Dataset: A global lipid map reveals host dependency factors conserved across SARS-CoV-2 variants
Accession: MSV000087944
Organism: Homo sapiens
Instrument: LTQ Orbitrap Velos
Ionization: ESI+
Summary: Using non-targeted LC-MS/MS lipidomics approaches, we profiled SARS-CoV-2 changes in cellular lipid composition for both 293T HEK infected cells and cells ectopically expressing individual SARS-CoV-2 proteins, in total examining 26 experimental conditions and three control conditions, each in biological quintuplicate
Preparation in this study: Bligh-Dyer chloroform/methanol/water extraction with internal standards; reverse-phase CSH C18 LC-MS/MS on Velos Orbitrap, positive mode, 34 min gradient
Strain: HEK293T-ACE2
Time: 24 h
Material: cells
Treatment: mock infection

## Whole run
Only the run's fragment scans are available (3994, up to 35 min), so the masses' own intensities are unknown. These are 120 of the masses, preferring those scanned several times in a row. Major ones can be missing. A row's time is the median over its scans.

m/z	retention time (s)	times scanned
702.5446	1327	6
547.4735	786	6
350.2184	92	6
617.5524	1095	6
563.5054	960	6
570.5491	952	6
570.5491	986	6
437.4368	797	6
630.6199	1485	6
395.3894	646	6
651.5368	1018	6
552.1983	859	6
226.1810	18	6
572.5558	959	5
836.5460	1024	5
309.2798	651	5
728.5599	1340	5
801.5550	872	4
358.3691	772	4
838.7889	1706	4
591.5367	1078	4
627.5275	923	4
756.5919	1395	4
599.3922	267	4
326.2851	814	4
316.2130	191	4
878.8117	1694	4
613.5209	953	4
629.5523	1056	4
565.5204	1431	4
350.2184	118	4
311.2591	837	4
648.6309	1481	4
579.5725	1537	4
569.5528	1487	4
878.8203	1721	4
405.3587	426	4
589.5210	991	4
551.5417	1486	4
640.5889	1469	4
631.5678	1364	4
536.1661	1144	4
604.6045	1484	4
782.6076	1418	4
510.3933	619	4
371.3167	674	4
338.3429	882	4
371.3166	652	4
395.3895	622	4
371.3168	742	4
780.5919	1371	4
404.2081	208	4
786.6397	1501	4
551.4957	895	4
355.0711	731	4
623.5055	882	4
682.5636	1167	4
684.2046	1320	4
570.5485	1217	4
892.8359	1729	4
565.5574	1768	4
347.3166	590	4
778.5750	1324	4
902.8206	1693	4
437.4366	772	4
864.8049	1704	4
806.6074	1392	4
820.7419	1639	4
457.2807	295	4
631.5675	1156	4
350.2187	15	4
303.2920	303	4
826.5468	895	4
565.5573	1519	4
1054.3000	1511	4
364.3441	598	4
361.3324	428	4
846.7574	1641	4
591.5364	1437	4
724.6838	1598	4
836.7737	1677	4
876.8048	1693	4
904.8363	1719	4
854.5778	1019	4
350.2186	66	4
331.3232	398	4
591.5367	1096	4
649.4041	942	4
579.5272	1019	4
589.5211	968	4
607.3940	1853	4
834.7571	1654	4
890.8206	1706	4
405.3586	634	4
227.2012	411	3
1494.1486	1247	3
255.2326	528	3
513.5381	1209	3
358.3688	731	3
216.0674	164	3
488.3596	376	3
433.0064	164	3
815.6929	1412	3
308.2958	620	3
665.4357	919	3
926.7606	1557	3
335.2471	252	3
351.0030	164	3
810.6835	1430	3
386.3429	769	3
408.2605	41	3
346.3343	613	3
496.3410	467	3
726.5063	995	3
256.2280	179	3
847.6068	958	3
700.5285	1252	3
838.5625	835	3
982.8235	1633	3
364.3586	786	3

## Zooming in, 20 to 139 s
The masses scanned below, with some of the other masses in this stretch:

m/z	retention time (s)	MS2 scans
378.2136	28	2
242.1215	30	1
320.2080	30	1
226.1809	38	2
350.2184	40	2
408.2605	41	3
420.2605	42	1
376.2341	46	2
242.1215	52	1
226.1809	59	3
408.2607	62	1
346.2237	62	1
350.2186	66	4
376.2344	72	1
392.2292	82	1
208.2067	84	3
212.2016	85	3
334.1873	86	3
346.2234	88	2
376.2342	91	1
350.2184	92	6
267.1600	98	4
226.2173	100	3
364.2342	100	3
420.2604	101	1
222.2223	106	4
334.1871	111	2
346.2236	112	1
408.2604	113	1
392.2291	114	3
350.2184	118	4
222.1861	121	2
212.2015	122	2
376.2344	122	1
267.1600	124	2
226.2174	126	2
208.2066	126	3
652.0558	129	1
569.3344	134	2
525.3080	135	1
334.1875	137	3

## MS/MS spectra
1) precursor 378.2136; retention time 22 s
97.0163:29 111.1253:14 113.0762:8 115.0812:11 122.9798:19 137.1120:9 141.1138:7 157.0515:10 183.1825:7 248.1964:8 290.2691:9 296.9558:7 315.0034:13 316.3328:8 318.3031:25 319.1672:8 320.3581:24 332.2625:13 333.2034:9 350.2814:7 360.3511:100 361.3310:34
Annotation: Small ions: 157.0515 C8H5N4+, 141.1138 C6H13N4+. No formula scored well. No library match.

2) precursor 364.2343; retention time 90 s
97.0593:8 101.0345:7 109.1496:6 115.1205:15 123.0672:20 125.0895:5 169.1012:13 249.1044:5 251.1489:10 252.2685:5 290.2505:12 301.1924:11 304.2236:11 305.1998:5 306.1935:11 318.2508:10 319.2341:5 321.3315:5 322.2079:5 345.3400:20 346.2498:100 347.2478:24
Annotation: Small ions: 169.1012 C13H13+, 123.0672 C5H7N4+, 101.0345 C3H5N2O2+. No formula scored well. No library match.

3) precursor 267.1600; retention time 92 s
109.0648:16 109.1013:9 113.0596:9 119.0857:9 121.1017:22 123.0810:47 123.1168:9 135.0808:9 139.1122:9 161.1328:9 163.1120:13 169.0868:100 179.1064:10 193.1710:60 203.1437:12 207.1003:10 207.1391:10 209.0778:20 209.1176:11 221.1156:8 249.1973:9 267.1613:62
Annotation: Ion C15H23O4+, likely [M+H]+ of C15H22O4; structure open. (p = 0.84).
Assigned peaks: 267.1613 = precursor; 209.1176 = C12H17O3+; 207.1391 = C13H19O2+; 203.1437 = C14H19O+; 169.0868 = C9H13O3+; 163.1120 = C11H15O+; 161.1328 = C12H17+; 139.1122 = C9H15O+; 135.0808 = C9H11O+; 123.1168 = C9H15+; 123.0810 = C8H11O+; 121.1017 = C9H13+; 119.0857 = C9H11+; 113.0596 = C6H9O2+; 109.1013 = C8H13+; 109.0648 = C7H9O+

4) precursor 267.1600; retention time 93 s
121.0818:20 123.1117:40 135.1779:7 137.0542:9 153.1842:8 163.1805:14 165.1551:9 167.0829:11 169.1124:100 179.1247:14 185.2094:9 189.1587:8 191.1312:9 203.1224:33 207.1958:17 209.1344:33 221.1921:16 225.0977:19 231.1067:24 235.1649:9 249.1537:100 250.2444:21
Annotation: Tentative composition C15H23O4+. Much of the strong signal is not assigned to this ion.

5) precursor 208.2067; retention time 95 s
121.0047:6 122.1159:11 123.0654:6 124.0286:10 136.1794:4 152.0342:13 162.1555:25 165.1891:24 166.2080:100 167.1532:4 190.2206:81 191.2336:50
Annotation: Tentative composition C14H26N+. Much of the strong signal is not assigned to this ion.

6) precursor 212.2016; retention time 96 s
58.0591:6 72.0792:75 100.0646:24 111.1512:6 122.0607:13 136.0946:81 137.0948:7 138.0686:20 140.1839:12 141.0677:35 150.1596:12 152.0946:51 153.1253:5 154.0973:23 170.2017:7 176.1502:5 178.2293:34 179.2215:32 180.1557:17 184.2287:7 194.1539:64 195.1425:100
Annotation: Tentative composition C13H26NO+. Much of the strong signal is not assigned to this ion.

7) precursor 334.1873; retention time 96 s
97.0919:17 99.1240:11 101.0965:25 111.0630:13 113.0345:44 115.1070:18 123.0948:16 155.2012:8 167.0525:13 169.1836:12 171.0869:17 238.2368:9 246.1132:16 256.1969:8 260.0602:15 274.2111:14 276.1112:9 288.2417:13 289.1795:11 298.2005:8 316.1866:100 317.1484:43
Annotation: Small ions: 113.0345 C4H5N2O2+, 101.0965 C6H13O+. No formula scored well. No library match.

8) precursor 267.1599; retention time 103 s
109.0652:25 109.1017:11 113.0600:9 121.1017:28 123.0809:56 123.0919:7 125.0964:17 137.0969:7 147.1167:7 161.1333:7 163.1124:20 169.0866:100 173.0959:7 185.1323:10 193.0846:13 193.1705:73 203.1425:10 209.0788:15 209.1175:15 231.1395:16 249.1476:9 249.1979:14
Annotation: Ion C15H23O4+, likely [M+H]+ of C15H22O4; structure open. (p = 0.85).
Assigned peaks: 231.1395 = C15H19O2+; 209.1175 = C12H17O3+; 185.1323 = C14H17+; 173.0959 = C12H13O+; 169.0866 = C9H13O3+; 163.1124 = C11H15O+; 161.1333 = C12H17+; 147.1167 = C11H15+; 137.0969 = C9H13O+; 125.0964 = C8H13O+; 123.0809 = C8H11O+; 121.1017 = C9H13+; 113.0600 = C6H9O2+; 109.1017 = C8H13+; 109.0652 = C7H9O+

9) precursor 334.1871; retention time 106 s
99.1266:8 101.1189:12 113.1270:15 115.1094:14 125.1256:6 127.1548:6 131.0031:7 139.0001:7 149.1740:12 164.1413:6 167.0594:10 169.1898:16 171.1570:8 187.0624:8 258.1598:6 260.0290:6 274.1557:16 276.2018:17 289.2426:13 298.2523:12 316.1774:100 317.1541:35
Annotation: Neutral losses: H2O to 316.1774. No formula scored well. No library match.

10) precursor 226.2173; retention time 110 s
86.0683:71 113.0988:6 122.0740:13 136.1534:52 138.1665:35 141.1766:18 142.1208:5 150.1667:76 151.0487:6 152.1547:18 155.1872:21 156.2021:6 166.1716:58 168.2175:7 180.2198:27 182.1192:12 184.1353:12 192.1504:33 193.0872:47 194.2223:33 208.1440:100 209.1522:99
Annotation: Tentative composition C14H28NO+. A better scan would help confirm this. Much of the strong signal is not assigned to this ion.

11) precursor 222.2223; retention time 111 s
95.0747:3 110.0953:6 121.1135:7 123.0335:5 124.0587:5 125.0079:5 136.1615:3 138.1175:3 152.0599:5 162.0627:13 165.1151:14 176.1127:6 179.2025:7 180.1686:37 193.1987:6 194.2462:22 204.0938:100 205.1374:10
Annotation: Tentative composition C15H28N+. Much of the strong signal is not assigned to this ion.

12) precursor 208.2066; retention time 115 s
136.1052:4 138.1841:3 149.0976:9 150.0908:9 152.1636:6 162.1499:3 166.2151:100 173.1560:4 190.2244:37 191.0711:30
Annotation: Tentative composition C14H26N+. Much of the strong signal is not assigned to this ion.

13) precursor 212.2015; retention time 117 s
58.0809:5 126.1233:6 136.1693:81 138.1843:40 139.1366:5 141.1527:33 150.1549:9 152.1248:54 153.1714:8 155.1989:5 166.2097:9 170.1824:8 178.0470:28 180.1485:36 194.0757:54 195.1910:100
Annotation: Tentative composition C13H26NO+. Much of the strong signal is not assigned to this ion.

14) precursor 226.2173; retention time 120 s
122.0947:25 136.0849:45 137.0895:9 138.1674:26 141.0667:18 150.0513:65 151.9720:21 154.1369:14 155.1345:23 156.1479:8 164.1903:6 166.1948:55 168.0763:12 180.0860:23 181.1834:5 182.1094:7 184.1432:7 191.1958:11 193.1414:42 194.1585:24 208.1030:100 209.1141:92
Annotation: Tentative composition C14H28NO+. A better scan would help confirm this. Much of the strong signal is not assigned to this ion.

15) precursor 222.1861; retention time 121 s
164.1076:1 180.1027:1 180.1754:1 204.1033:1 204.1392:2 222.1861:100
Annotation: Tentative composition C14H24NO+.

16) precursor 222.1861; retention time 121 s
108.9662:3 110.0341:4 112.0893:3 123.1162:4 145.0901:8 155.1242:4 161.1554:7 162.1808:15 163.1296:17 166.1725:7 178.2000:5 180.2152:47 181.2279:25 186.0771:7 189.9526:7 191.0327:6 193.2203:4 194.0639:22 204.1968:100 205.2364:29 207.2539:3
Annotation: Tentative composition C14H24NO+. Much of the strong signal is not assigned to this ion.

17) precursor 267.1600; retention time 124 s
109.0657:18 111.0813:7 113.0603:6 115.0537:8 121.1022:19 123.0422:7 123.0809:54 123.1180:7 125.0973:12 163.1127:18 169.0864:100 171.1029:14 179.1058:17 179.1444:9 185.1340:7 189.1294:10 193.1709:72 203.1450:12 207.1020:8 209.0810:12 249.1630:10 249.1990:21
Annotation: Ion C15H23O4+, likely [M+H]+ of C15H22O4; structure open. (p = 0.84).
Assigned peaks: 209.0810 = C11H13O4+; 207.1020 = C12H15O3+; 185.1340 = C14H17+; 179.1444 = C12H19O+; 171.1029 = C9H15O3+; 169.0864 = C9H13O3+; 163.1127 = C11H15O+; 125.0973 = C8H13O+; 123.1180 = C9H15+; 123.0809 = C8H11O+; 121.1022 = C9H13+; 113.0603 = C6H9O2+; 111.0813 = C7H11O+; 109.0657 = C7H9O+

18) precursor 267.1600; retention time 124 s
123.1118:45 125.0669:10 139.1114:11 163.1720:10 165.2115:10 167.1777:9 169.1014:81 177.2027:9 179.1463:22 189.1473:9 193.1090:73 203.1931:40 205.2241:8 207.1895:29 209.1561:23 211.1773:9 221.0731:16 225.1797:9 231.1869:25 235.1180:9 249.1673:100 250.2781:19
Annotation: Tentative composition C15H23O4+. Much of the strong signal is not assigned to this ion.

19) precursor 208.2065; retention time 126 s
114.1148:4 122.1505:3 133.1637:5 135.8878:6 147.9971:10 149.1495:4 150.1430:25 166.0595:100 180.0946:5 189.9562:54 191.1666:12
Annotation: Tentative composition C14H26N+. Much of the strong signal is not assigned to this ion.

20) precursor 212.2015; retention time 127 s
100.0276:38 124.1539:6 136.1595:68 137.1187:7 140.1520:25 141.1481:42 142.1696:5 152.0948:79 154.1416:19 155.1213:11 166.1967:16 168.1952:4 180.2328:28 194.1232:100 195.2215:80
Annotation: Tentative composition C13H26NO+. Much of the strong signal is not assigned to this ion.

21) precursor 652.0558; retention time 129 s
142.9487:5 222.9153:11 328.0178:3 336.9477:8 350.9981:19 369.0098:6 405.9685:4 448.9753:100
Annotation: Reads as inorganic or metal-containing ion. (p = 0.80)

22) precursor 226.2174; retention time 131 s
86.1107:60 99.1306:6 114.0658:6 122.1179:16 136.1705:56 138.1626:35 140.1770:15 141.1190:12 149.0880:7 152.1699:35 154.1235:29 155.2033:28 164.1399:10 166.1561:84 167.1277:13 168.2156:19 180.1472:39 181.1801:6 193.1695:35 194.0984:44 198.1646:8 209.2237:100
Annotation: Small ions: 154.1235 C9H16NO+. No formula scored well. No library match.

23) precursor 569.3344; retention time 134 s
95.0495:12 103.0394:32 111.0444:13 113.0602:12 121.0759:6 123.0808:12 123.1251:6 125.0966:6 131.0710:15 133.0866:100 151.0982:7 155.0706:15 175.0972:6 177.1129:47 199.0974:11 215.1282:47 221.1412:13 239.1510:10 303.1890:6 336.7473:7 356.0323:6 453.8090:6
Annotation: Small ions: 133.0866 C6H13O3+, 131.0710 C6H11O3+, 125.0966 C8H13O+, 123.0808 C8H11O+, 121.0759 C7H9N2+, 113.0602 C6H9O2+, 111.0444 C6H7O2+, 103.0394 C4H7O3+, 95.0495 C6H7O+. Possible markers: 133.0866 (polyethylene glycol unit). No formula scored well. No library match.

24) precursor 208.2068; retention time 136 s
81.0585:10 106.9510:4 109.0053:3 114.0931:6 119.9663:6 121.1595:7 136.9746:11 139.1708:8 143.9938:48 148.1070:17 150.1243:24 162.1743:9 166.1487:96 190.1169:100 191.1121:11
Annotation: Tentative composition C14H26N+. A better scan would help confirm this. Much of the strong signal is not assigned to this ion.

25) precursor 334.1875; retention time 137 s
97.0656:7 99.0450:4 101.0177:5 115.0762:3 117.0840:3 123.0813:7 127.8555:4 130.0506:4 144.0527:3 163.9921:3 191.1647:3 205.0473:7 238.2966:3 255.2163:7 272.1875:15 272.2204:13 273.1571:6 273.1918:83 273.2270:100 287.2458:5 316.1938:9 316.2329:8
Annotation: Small ions: 123.0813 C8H11O+, 97.0656 C6H9O+. No formula scored well. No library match.

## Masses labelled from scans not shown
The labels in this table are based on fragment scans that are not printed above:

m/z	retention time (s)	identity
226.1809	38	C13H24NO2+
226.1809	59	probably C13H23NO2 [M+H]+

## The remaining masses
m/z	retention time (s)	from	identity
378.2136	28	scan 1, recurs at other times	no label (perhaps background, or a peak's tail)
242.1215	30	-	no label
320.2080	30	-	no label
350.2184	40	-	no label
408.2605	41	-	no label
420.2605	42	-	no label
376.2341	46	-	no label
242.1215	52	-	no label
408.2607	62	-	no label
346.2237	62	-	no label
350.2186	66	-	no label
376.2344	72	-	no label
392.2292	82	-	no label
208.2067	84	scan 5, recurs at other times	tentatively C14H26N+ (the spectrum may be mixed) (perhaps background, or a peak's tail)
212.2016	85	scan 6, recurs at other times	tentatively C13H26NO+ (the spectrum may be mixed) (perhaps background, or a peak's tail)
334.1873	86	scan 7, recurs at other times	no label (perhaps background, or a peak's tail)
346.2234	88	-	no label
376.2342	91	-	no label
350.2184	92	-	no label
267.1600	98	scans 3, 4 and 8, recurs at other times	probably C15H22O4 [M+H]+ (perhaps background, or a peak's tail)
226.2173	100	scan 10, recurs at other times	tentatively C14H28NO+ (the spectrum may be mixed) (perhaps background, or a peak's tail)
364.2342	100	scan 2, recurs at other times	no label (perhaps background, or a peak's tail)
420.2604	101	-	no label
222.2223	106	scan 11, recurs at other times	tentatively C15H28N+ (the spectrum may be mixed) (perhaps background, or a peak's tail)
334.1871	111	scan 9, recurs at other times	no label (perhaps background, or a peak's tail)
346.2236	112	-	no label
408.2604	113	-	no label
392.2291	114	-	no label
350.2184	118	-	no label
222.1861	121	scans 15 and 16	tentatively C14H24NO+
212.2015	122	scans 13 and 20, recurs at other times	tentatively C13H26NO+ (the spectrum may be mixed) (perhaps background, or a peak's tail)
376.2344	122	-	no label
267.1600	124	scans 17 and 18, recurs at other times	probably C15H22O4 [M+H]+ (perhaps background, or a peak's tail)
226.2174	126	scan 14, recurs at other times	tentatively C14H28NO+ (the spectrum may be mixed) (perhaps background, or a peak's tail)
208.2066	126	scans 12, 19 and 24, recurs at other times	tentatively C14H26N+ (the spectrum may be mixed) (perhaps background, or a peak's tail)
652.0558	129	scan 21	probably an inorganic or metal-containing ion
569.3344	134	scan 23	no label
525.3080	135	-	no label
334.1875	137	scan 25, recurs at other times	no label (perhaps background, or a peak's tail)